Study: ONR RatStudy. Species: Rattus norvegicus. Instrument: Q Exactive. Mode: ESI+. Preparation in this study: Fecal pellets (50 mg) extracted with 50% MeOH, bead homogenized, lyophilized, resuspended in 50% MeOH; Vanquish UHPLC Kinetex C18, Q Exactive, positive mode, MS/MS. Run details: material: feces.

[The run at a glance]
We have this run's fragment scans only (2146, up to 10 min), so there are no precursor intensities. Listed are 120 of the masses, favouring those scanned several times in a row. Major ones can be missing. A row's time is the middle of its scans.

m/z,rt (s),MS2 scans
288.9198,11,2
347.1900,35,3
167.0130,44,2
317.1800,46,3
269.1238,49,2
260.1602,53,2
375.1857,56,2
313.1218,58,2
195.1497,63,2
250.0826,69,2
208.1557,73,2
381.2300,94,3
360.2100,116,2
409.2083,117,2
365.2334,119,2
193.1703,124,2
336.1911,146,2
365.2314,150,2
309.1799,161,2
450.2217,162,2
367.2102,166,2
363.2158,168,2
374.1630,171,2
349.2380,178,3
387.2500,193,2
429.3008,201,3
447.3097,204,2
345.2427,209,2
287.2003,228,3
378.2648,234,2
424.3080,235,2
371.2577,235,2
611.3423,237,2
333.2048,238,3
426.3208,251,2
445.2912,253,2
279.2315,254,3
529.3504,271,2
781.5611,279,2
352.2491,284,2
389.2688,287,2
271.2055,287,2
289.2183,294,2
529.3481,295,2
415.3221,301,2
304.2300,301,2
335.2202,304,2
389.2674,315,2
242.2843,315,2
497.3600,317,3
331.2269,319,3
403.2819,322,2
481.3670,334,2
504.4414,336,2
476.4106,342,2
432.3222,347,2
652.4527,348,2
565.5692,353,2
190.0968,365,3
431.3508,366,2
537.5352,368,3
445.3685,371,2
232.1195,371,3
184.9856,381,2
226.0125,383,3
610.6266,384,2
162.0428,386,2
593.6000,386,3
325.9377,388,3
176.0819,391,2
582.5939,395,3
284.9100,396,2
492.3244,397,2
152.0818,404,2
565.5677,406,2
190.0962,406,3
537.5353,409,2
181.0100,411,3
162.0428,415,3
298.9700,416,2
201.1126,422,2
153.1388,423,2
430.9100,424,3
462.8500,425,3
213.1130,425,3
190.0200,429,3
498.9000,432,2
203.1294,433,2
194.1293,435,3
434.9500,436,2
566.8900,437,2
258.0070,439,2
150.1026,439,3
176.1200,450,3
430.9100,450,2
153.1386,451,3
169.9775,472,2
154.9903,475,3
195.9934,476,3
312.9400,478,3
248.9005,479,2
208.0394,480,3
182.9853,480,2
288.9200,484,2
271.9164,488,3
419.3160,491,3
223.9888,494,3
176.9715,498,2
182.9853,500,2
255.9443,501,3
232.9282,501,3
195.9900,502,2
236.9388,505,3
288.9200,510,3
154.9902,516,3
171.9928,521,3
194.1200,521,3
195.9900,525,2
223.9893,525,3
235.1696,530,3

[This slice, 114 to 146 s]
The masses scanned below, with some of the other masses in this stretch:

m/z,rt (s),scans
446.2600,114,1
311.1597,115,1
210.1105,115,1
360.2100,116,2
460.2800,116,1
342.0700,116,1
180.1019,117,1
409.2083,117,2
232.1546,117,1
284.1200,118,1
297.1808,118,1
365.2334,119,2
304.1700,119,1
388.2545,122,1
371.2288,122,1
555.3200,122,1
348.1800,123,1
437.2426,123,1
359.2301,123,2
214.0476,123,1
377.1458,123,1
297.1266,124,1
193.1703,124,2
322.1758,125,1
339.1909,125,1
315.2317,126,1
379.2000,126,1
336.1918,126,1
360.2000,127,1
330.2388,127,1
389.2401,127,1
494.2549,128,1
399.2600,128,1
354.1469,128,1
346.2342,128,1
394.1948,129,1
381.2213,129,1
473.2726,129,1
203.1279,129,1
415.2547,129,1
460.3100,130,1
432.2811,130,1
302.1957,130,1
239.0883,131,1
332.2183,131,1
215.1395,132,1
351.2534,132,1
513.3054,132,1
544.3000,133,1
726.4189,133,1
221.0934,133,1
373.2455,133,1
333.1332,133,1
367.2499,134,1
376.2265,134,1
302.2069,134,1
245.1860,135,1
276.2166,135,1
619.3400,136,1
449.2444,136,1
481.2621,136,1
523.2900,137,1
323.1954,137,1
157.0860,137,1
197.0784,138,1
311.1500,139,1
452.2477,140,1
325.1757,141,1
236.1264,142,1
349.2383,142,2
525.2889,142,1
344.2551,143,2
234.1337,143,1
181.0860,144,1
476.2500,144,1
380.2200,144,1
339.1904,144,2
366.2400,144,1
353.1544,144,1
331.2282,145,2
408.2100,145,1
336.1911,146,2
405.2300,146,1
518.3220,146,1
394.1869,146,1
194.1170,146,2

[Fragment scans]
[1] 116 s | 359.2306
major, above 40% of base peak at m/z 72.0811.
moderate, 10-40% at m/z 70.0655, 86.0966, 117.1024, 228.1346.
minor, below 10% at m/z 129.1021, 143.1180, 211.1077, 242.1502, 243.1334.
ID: Ion C16H31N4O5+, likely [M+H]+ of C16H30N4O5; structure open.
Fragment ions:
70.0655 = C4H8N+
72.0811 = C4H10N+
86.0966 = C5H12N+
117.1024 = C5H13N2O+
129.1021 = C6H13N2O+
143.1180 = C7H15N2O+
211.1077 = C10H15N2O3+ (loss of C6H16N2O2)
228.1346 = C10H18N3O3+ (loss of C6H13NO2)
242.1502 = C11H20N3O3+ (loss of C5H11NO2)
243.1334 = C11H19N2O4+ (loss of C5H12N2O)

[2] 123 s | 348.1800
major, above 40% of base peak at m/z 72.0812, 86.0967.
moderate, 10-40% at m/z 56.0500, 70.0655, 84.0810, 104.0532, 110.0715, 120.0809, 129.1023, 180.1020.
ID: Ion formula probably C19H26NO5+.
Fragment ions:
56.0500 = C3H6N+
70.0655 = C4H8N+
72.0812 = C4H10N+
84.0810 = C5H10N+
86.0967 = C5H12N+
120.0809 = C8H10N+
180.1020 = C10H14NO2+ (loss of C9H12O3)

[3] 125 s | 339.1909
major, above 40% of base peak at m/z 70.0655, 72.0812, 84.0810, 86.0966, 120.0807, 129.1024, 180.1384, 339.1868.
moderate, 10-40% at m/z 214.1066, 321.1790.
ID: Ion formula probably C17H27N2O5+.
Fragment ions:
70.0655 = C4H8N+
72.0812 = C4H10N+
84.0810 = C5H10N+
86.0966 = C5H12N+
120.0807 = C8H10N+
129.1024 = C6H13N2O+
180.1384 = C11H18NO+ (loss of C6H9NO4)
214.1066 = C10H16NO4+ (loss of C7H11NO)
321.1790 = C17H25N2O4+ (loss of H2O)

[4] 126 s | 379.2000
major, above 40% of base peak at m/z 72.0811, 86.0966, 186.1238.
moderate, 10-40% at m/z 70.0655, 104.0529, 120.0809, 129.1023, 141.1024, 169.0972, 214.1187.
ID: Ion formula probably C18H27N4O5+. This scan alone may not settle the call.
Ranked candidates for C18H26N4O5 [M+H]+:
0.38 Val-Asn-Phe, CC(C)C(N)C(=O)NC(CC(N)=O)C(=O)NC(Cc1ccccc1)C(=O)O
0.62 something else
Fragment ions:
70.0655 = C4H8N+
72.0811 = C4H10N+
86.0966 = C5H12N+
120.0809 = C8H10N+
129.1023 = C6H13N2O+
141.1024 = C7H13N2O+
169.0972 = C8H13N2O2+
186.1238 = C8H16N3O2+ (loss of C10H11NO3)
214.1187 = C9H16N3O3+ (loss of C9H11NO2)

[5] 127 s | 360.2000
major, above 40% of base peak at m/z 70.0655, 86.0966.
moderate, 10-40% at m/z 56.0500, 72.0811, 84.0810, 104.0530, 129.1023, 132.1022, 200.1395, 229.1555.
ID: Fragments with one fitting formula: 86.0966 C5H12N+, 84.0810 C5H10N+, 72.0811 C4H10N+, 70.0655 C4H8N+, 56.0500 C3H6N+.

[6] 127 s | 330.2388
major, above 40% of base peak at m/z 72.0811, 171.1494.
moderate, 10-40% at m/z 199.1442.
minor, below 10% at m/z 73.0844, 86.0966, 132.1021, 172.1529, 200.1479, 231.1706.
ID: Ion C16H32N3O4+, likely [M+H]+ of C16H31N3O4; structure open.
Ranked candidates for C16H31N3O4 [M+H]+:
0.29 Val-Val-Leu, CC(C)CC(NC(=O)C(NC(=O)C(N)C(C)C)C(C)C)C(=O)O
0.18 Val-Val-Ile, CCC(C)C(NC(=O)C(NC(=O)C(N)C(C)C)C(C)C)C(=O)O
0.53 something else
Fragment ions:
72.0811 = C4H10N+
86.0966 = C5H12N+
171.1494 = C9H19N2O+ (loss of C7H13NO3)
199.1442 = C10H19N2O2+ (loss of C6H13NO2)
231.1706 = C11H23N2O3+ (loss of C5H9NO)

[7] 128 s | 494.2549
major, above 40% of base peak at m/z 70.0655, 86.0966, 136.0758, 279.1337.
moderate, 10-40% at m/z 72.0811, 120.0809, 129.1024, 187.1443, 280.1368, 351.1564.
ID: Fragments with one fitting formula: 120.0809 C8H10N+, 86.0966 C5H12N+, 72.0811 C4H10N+, 70.0655 C4H8N+.

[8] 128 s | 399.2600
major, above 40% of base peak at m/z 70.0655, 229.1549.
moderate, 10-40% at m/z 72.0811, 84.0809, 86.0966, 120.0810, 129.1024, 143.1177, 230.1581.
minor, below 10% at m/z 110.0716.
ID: Tentatively CCC(C)C(NC(=O)C1CCCN1C(=O)C(NC(=O)C(C)N)C(C)C)C(=O)O or a related isomer (C19H34N4O5, [M+H]+). Likely class: Polypeptides.
Ranked candidates for C19H34N4O5 [M+H]+:
0.12 CCC(C)C(NC(=O)C1CCCN1C(=O)C(NC(=O)C(C)N)C(C)C)C(=O)O
0.04 CCC(C)C(NC(=O)C1CCCN1C(=O)C(C)NC(=O)C(N)C(C)C)C(=O)O (in silico)
0.84 something else
Fragment ions:
70.0655 = C4H8N+
72.0811 = C4H10N+
84.0809 = C5H10N+
86.0966 = C5H12N+
110.0716 = C5H8N3+
120.0810 = C8H10N+
129.1024 = C6H13N2O+
143.1177 = C7H15N2O+
229.1549 = C11H21N2O3+ (loss of C8H14N2O2)

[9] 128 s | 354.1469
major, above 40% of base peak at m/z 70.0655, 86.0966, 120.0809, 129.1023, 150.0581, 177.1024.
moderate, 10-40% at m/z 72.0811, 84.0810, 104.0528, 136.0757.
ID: Fragments with one fitting formula: 120.0809 C8H10N+, 86.0966 C5H12N+, 84.0810 C5H10N+, 72.0811 C4H10N+, 70.0655 C4H8N+.

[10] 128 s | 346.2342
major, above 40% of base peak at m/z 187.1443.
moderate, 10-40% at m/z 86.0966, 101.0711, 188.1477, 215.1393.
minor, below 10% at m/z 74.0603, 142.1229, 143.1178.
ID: Ion C16H32N3O5+, likely [M+H]+ of C16H31N3O5; structure open. Likely class: Polypeptides.
Ranked candidates for C16H31N3O5 [M+H]+:
0.13 Thr-Ile-Ile, CCC(C)C(NC(=O)C(NC(=O)C(N)C(C)O)C(C)CC)C(=O)O
0.07 Thr-Ile-Leu, CCC(C)C(NC(=O)C(N)C(C)O)C(=O)NC(CC(C)C)C(=O)O
0.05 Thr-Leu-Ile, CCC(C)C(NC(=O)C(CC(C)C)NC(=O)C(N)C(C)O)C(=O)O
0.75 something else
Fragment ions:
74.0603 = C3H8NO+
86.0966 = C5H12N+
101.0711 = C4H9N2O+
142.1229 = C8H16NO+
143.1178 = C7H15N2O+
187.1443 = C9H19N2O2+ (loss of C7H13NO3)
215.1393 = C10H19N2O3+ (loss of C6H13NO2)

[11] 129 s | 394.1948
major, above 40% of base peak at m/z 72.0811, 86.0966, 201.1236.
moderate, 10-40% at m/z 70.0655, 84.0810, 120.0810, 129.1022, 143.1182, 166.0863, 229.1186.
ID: Tentatively Val-Glu-Phe, CC(C)C(N)C(=O)NC(CCC(=O)O)C(=O)NC(Cc1ccccc1)C(=O)O or a related isomer (C19H27N3O6, [M+H]+). Likely class: Carboxylic acids and derivatives.
Fragment ions:
70.0655 = C4H8N+
72.0811 = C4H10N+
84.0810 = C5H10N+
86.0966 = C5H12N+
120.0810 = C8H10N+
129.1022 = C6H13N2O+
143.1182 = C7H15N2O+
166.0863 = C9H12NO2+
201.1236 = C9H17N2O3+ (loss of C10H11NO3)
229.1186 = C10H17N2O4+ (loss of C9H11NO2)

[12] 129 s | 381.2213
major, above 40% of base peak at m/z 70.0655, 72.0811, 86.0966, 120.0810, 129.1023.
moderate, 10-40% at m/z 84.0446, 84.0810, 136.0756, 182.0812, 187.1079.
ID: Fragments with one fitting formula: 120.0810 C8H10N+, 86.0966 C5H12N+, 84.0810 C5H10N+, 84.0446 C4H6NO+, 72.0811 C4H10N+, 70.0655 C4H8N+. Ranked ion formulas (unconfirmed): C20H33N2O3S+, score 0.23.

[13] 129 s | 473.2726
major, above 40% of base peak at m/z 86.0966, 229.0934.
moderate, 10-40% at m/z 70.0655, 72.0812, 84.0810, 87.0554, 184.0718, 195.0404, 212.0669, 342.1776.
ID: Ion C20H37N6O7+, likely [M+H]+ of C20H36N6O7; structure open.
Fragment ions:
70.0655 = C4H8N+
72.0812 = C4H10N+
84.0810 = C5H10N+
86.0966 = C5H12N+
87.0554 = C3H7N2O+
184.0718 = C7H10N3O3+
212.0669 = C8H10N3O4+
229.0934 = C8H13N4O4+
342.1776 = C14H24N5O5+ (loss of C6H13NO2)

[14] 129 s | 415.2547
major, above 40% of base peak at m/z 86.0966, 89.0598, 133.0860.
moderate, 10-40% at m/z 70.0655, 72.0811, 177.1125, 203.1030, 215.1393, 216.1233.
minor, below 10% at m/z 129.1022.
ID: Fragments with one fitting formula: 89.0598 C4H9O2+, 86.0966 C5H12N+, 72.0811 C4H10N+, 70.0655 C4H8N+.

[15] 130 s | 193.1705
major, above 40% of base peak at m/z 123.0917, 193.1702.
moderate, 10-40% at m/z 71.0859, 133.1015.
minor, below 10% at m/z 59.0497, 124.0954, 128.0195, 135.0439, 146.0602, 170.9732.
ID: Ion formula probably C12H21N2+.
Fragment ions:
71.0859 = C5H11+ (loss of C7H10N2)
123.0917 = C7H11N2+ (loss of C5H10)
133.1015 = C10H13+ (loss of C2H8N2)
193.1702 = C12H21N2+ (precursor)

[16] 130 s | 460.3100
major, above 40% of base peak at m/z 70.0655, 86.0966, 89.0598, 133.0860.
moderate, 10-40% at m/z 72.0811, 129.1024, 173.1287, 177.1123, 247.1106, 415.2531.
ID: Ion formula probably C20H46NO10+. Likely class: Organooxygen compounds. This scan alone may not settle the call.
Fragment ions:
89.0598 = C4H9O2+
133.0860 = C6H13O3+
177.1123 = C8H17O4+
415.2531 = C18H39O10+ (loss of C2H7N)

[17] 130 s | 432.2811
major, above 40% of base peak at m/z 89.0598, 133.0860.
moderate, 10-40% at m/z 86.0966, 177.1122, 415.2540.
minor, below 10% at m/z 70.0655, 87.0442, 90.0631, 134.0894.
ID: [M+NH4]+ of C18H38O10, probably Nonaethylene glycol, OCCOCCOCCOCCOCCOCCOCCOCCOCCO. Likely class: Organooxygen compounds.
Ranked candidates for C18H38O10 [M+NH4]+:
0.87 Nonaethylene glycol, OCCOCCOCCOCCOCCOCCOCCOCCOCCO
0.13 something else
Fragment ions:
87.0442 = C4H7O2+
89.0598 = C4H9O2+ from *CCOCCO
133.0860 = C6H13O3+ from *CCOCCOCCO
177.1122 = C8H17O4+ from *CCOCCOCCOCCO
415.2540 = C18H39O10+ (loss of NH3)

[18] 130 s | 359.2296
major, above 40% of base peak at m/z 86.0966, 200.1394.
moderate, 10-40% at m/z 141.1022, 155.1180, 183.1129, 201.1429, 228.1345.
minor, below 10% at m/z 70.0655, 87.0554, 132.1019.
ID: Tentatively Asn-Leu-Ile, CCC(C)C(NC(=O)C(CC(C)C)NC(=O)C(N)CC(N)=O)C(=O)O or a related isomer (C16H30N4O5, [M+H]+). Likely class: Polypeptides.
Fragment ions:
70.0655 = C4H8N+
86.0966 = C5H12N+
87.0554 = C3H7N2O+
132.1019 = C6H14NO2+
141.1022 = C7H13N2O+
155.1180 = C8H15N2O+
183.1129 = C9H15N2O2+ (loss of C7H16N2O3)
200.1394 = C9H18N3O2+ (loss of C7H13NO3)
228.1345 = C10H18N3O3+ (loss of C6H13NO2)

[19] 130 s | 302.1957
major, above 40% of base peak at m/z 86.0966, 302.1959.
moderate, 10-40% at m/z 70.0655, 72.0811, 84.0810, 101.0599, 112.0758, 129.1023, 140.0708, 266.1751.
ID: Ion C15H28NO5+, likely [M+H]+ of C15H27NO5; structure open. This scan alone may not settle the call.
Fragment ions:
70.0655 = C4H8N+
72.0811 = C4H10N+
84.0810 = C5H10N+
86.0966 = C5H12N+
101.0599 = C5H9O2+
112.0758 = C6H10NO+ (loss of C9H18O4)
140.0708 = C7H10NO2+ (loss of C8H18O3)
266.1751 = C15H24NO3+ (loss of 2 H2O)
302.1959 = C15H28NO5+ (precursor)

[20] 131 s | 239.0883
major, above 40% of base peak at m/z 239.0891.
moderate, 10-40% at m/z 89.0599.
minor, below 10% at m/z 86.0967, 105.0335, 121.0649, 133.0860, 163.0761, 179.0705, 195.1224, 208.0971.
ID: Fragments with one fitting formula: 89.0599 C4H9O2+.

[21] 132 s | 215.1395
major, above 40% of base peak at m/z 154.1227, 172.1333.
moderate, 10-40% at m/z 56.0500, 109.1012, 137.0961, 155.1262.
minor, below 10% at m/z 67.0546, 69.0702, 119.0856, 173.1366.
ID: [M+H]+ of C10H18N2O3, probably Dethiobiotin, CC1NC(=O)NC1CCCCCC(=O)O.
Ranked candidates for C10H18N2O3 [M+H]+:
0.78 Dethiobiotin, CC1NC(=O)NC1CCCCCC(=O)O
0.22 something else
Fragment ions:
56.0500 = C3H6N+ (loss of C7H13NO3)
67.0546 = C5H7+ (loss of C5H12N2O3)
69.0702 = C5H9+ (loss of C5H10N2O3)
109.1012 = C8H13+ (loss of C2H6N2O3)
119.0856 = C9H11+
137.0961 = C9H13O+ (loss of CH6N2O2)
154.1227 = C9H16NO+ (loss of CH3NO2)
172.1333 = C9H18NO2+ (loss of HNCO)

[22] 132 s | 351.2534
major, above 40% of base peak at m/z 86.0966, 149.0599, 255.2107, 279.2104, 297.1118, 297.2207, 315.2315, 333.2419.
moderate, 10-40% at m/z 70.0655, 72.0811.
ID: Mass differences fit H2O to 333.2419, 2 H2O to 315.2315, 3 H2O to 297.2207. Fragments with one fitting formula: 86.0966 C5H12N+, 72.0811 C4H10N+, 70.0655 C4H8N+.

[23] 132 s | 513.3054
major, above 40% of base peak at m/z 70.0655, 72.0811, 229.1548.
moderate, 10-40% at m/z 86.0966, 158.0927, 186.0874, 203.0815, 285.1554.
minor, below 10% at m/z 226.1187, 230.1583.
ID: Ion C23H41N6O7+, likely [M+H]+ of C23H40N6O7; structure open. This scan alone may not settle the call.
Ranked candidates for C23H40N6O7 [M+H]+:
0.07 CCC(C)C(NC(=O)C1CCCN1C(=O)C(NC(=O)C(C)NC(=O)C(N)CC(N)=O)C(C)C)C(=O)O (in silico)
0.03 CC(C)CC(NC(=O)C1CCCN1C(=O)C(NC(=O)C(C)NC(=O)C(N)CC(N)=O)C(C)C)C(=O)O (in silico)
0.90 something else
Fragment ions:
70.0655 = C4H8N+
72.0811 = C4H10N+
86.0966 = C5H12N+
158.0927 = C6H12N3O2+
186.0874 = C7H12N3O3+
203.0815 = C11H11N2O2+
226.1187 = C10H16N3O3+
229.1548 = C11H21N2O3+
285.1554 = C12H21N4O4+

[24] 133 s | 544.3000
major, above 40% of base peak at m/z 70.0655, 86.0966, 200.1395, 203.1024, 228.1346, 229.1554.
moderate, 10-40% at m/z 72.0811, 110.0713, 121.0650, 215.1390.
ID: Ion formula probably C24H42N5O9+. This scan alone may not settle the call.
Fragment ions:
70.0655 = C4H8N+
72.0811 = C4H10N+
86.0966 = C5H12N+
110.0713 = C5H8N3+
121.0650 = C8H9O+
200.1395 = C9H18N3O2+
203.1024 = C8H15N2O4+
215.1390 = C10H19N2O3+
228.1346 = C10H18N3O3+
229.1554 = C11H21N2O3+

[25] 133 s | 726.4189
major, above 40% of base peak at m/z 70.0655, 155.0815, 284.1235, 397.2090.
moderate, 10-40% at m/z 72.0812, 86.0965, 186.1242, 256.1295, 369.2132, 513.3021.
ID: Fragments with one fitting formula: 86.0965 C5H12N+, 72.0812 C4H10N+, 70.0655 C4H8N+.

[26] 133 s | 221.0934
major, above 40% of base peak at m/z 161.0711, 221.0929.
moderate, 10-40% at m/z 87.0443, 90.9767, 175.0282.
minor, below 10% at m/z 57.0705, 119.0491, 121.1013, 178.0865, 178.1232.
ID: Ion C11H13N2O3+, likely [M+H]+ of C11H12N2O3; structure open. This scan alone may not settle the call.
Fragment ions:
57.0705 = C4H9+ (loss of C7H4N2O3)
87.0443 = C4H7O2+ (loss of C7H6N2O)
119.0491 = C8H7O+ (loss of C3H6N2O2)
121.1013 = C9H13+ (loss of C2N2O3)
161.0711 = C9H9N2O+ (loss of C2H4O2)
178.0865 = C10H12NO2+ (loss of HNCO)
221.0929 = C11H13N2O3+ (precursor)

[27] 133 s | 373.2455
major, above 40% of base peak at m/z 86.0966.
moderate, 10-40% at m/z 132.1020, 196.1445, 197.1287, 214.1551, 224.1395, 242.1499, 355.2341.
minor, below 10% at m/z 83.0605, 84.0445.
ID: Tentatively Gln-Leu-Ile, CCC(C)C(NC(=O)C(CC(C)C)NC(=O)C(N)CCC(N)=O)C(=O)O or a related isomer (C17H32N4O5, [M+H]+). Likely class: Carboxylic acids and derivatives.
Fragment ions:
83.0605 = C4H7N2+
84.0445 = C4H6NO+
86.0966 = C5H12N+
132.1020 = C6H14NO2+
196.1445 = C10H18N3O+ (loss of C7H15NO4)
197.1287 = C10H17N2O2+ (loss of C7H16N2O3)
214.1551 = C10H20N3O2+ (loss of C7H13NO3)
224.1395 = C11H18N3O2+ (loss of C6H15NO3)
242.1499 = C11H20N3O3+ (loss of C6H13NO2)
355.2341 = C17H31N4O4+ (loss of H2O)

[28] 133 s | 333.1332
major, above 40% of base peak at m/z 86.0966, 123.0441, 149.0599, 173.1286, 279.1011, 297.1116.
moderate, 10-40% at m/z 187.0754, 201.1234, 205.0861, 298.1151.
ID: Mass differences fit 2 H2O to 297.1116, 3 H2O to 279.1011, C6H10O4 to 187.0754. Fragments with one fitting formula: 86.0966 C5H12N+.

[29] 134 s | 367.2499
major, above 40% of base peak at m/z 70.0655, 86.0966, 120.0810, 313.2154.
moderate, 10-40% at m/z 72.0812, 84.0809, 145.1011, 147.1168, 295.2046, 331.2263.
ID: Ranked ion formulas (unconfirmed): C22H31N4O+, score 0.77. Top candidate: [M+H]+ of C22H30N4O. Under C22H31N4O+: fragments: 147.1168 C11H15+, 145.1011 C11H13+, 120.0810 C8H10N+, 86.0966 C5H12N+, 84.0809 C5H10N+, 72.0812 C4H10N+, 70.0655 C4H8N+.

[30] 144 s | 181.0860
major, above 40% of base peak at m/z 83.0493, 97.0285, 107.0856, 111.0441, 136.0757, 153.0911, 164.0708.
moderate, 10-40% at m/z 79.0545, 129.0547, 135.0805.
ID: Ion formula probably C10H13O3+.
Fragment ions:
79.0545 = C6H7+ (loss of C4H6O3)
83.0493 = C5H7O+ (loss of C5H6O2)
97.0285 = C5H5O2+ (loss of C5H8O)
107.0856 = C8H11+ (loss of C2H2O3)
111.0441 = C6H7O2+ (loss of C4H6O)
129.0547 = C6H9O3+ (loss of C4H4)
135.0805 = C9H11O+ (loss of CH2O2)
153.0911 = C9H13O2+ (loss of CO)

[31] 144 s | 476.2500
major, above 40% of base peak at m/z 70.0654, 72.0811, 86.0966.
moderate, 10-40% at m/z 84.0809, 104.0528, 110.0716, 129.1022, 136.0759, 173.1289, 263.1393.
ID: Ion formula probably C20H38N5O6S+.
Fragment ions:
70.0654 = C4H8N+
72.0811 = C4H10N+
84.0809 = C5H10N+
86.0966 = C5H12N+
104.0528 = C4H10NS+
110.0716 = C5H8N3+
129.1022 = C6H13N2O+
136.0759 = C8H10NO+
173.1289 = C8H17N2O2+
263.1393 = C14H19N2O3+

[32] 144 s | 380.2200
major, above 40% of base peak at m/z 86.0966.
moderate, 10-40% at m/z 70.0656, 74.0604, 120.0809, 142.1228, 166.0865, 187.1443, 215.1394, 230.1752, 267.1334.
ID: Tentatively Thr-Ile-Phe, CCC(C)C(NC(=O)C(N)C(C)O)C(=O)NC(Cc1ccccc1)C(=O)O or a related isomer (C19H29N3O5, [M+H]+). Likely class: Polypeptides.
Fragment ions:
70.0656 = C4H8N+
74.0604 = C3H8NO+
86.0966 = C5H12N+
120.0809 = C8H10N+
142.1228 = C8H16NO+
166.0865 = C9H12NO2+
187.1443 = C9H19N2O2+ (loss of C10H11NO3)
215.1394 = C10H19N2O3+ (loss of C9H11NO2)
230.1752 = C12H24NO3+ (loss of C7H6N2O2)
267.1334 = C13H19N2O4+ (loss of C6H11NO)

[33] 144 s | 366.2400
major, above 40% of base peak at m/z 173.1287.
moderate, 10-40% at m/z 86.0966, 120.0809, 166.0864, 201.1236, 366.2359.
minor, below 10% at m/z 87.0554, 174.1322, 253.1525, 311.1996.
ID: Fragments with one fitting formula: 120.0809 C8H10N+, 87.0554 C3H7N2O+, 86.0966 C5H12N+.

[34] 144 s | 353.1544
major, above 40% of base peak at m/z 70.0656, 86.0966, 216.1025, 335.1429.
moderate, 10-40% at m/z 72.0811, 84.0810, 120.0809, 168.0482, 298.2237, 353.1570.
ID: Mass differences fit H2O to 335.1429. Fragments with one fitting formula: 120.0809 C8H10N+, 86.0966 C5H12N+, 84.0810 C5H10N+, 72.0811 C4H10N+, 70.0656 C4H8N+. Ranked ion formulas (unconfirmed): C17H25N2O4S+, score 0.10.

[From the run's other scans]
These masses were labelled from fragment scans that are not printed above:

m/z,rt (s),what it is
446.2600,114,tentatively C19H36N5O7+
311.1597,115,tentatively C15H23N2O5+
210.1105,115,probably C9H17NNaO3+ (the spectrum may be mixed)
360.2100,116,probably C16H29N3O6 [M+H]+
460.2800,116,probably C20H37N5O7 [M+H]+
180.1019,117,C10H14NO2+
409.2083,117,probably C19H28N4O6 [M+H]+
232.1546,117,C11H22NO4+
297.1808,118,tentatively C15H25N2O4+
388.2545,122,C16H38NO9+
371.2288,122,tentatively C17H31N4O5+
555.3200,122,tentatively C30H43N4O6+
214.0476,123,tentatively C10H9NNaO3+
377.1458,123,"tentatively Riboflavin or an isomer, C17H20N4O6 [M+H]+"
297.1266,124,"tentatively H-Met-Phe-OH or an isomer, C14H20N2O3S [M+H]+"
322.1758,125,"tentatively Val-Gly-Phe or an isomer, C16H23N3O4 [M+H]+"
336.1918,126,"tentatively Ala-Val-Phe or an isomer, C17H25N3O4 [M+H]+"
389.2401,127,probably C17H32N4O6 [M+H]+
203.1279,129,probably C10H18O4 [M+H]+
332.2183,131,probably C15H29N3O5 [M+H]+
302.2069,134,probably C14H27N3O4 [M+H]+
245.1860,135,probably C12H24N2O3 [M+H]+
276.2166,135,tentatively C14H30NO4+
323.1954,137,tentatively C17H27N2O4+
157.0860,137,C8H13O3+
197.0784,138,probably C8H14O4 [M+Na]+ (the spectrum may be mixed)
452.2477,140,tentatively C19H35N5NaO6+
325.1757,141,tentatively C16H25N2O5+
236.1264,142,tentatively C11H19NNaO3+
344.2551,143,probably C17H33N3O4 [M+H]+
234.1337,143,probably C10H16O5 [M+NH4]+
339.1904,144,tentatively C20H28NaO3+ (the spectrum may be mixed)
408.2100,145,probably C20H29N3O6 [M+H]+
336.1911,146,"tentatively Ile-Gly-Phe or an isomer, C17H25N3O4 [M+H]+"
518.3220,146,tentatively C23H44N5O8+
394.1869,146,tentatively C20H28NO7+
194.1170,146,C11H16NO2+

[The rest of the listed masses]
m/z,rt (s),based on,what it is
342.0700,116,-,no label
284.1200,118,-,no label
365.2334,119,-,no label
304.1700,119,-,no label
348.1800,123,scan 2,tentatively C19H26NO5+
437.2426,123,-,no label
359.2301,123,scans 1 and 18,"tentatively Asn-Leu-Ile or an isomer, C16H30N4O5 [M+H]+"
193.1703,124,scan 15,tentatively C12H21N2+
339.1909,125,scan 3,tentatively C17H27N2O5+
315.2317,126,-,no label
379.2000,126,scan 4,tentatively C18H27N4O5+
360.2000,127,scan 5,no label
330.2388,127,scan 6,probably C16H31N3O4 [M+H]+
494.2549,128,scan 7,no label
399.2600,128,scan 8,"tentatively CCC(C)C(NC(=O)C1CCCN1C(=O)C(NC(=O)C(C)N)C(C)C)C(=O)O or an isomer, C19H34N4O5 [M+H]+"
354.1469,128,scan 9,no label
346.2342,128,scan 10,probably C16H31N3O5 [M+H]+
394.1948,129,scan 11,"tentatively Val-Glu-Phe or an isomer, C19H27N3O6 [M+H]+"
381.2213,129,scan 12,no label
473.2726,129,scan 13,probably C20H36N6O7 [M+H]+
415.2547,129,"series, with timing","probably [M+H]+ of the molecule that gives 432.2811 (likely Nonaethylene glycol), usually a lab contaminant"
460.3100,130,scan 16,tentatively C20H46NO10+
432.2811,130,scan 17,"likely Nonaethylene glycol, C18H38O10 [M+NH4]+, usually a lab contaminant"
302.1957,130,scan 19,probably C15H27NO5 [M+H]+
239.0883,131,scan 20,no label
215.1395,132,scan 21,"likely Dethiobiotin, C10H18N2O3 [M+H]+"
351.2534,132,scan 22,no label
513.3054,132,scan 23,probably C23H40N6O7 [M+H]+
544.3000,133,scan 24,tentatively C24H42N5O9+
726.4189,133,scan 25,no label
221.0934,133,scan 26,probably C11H12N2O3 [M+H]+
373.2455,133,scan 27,"tentatively Gln-Leu-Ile or an isomer, C17H32N4O5 [M+H]+"
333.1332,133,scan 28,no label
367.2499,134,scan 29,no label
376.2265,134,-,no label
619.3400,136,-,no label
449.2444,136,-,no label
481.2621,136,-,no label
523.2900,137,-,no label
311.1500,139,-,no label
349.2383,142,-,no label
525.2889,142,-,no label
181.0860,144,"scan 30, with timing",probably [M+H-2H2O]+ of the molecule that gives 234.1337 (C10H16O5)
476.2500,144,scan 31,tentatively C20H38N5O6S+
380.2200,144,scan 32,"tentatively Thr-Ile-Phe or an isomer, C19H29N3O5 [M+H]+"
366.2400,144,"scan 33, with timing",probably [M+Na]+ of the molecule that gives 344.2551 (C17H33N3O4)
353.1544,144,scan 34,no label
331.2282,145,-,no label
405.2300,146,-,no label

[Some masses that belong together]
- At 130 s, 2 masses probably come from one molecule, likely Nonaethylene glycol (C18H38O10), usually a lab contaminant: 432.2811 [M+NH4]+ and 415.2547 [M+H]+.
- At 143 s, 2 masses probably come from one molecule, C17H33N3O4: 344.2551 [M+H]+ and 366.2400 [M+Na]+.
- At 143 s, 2 masses probably come from one molecule, C10H16O5: 234.1337 [M+NH4]+ and 181.0860 [M+H-2H2O]+.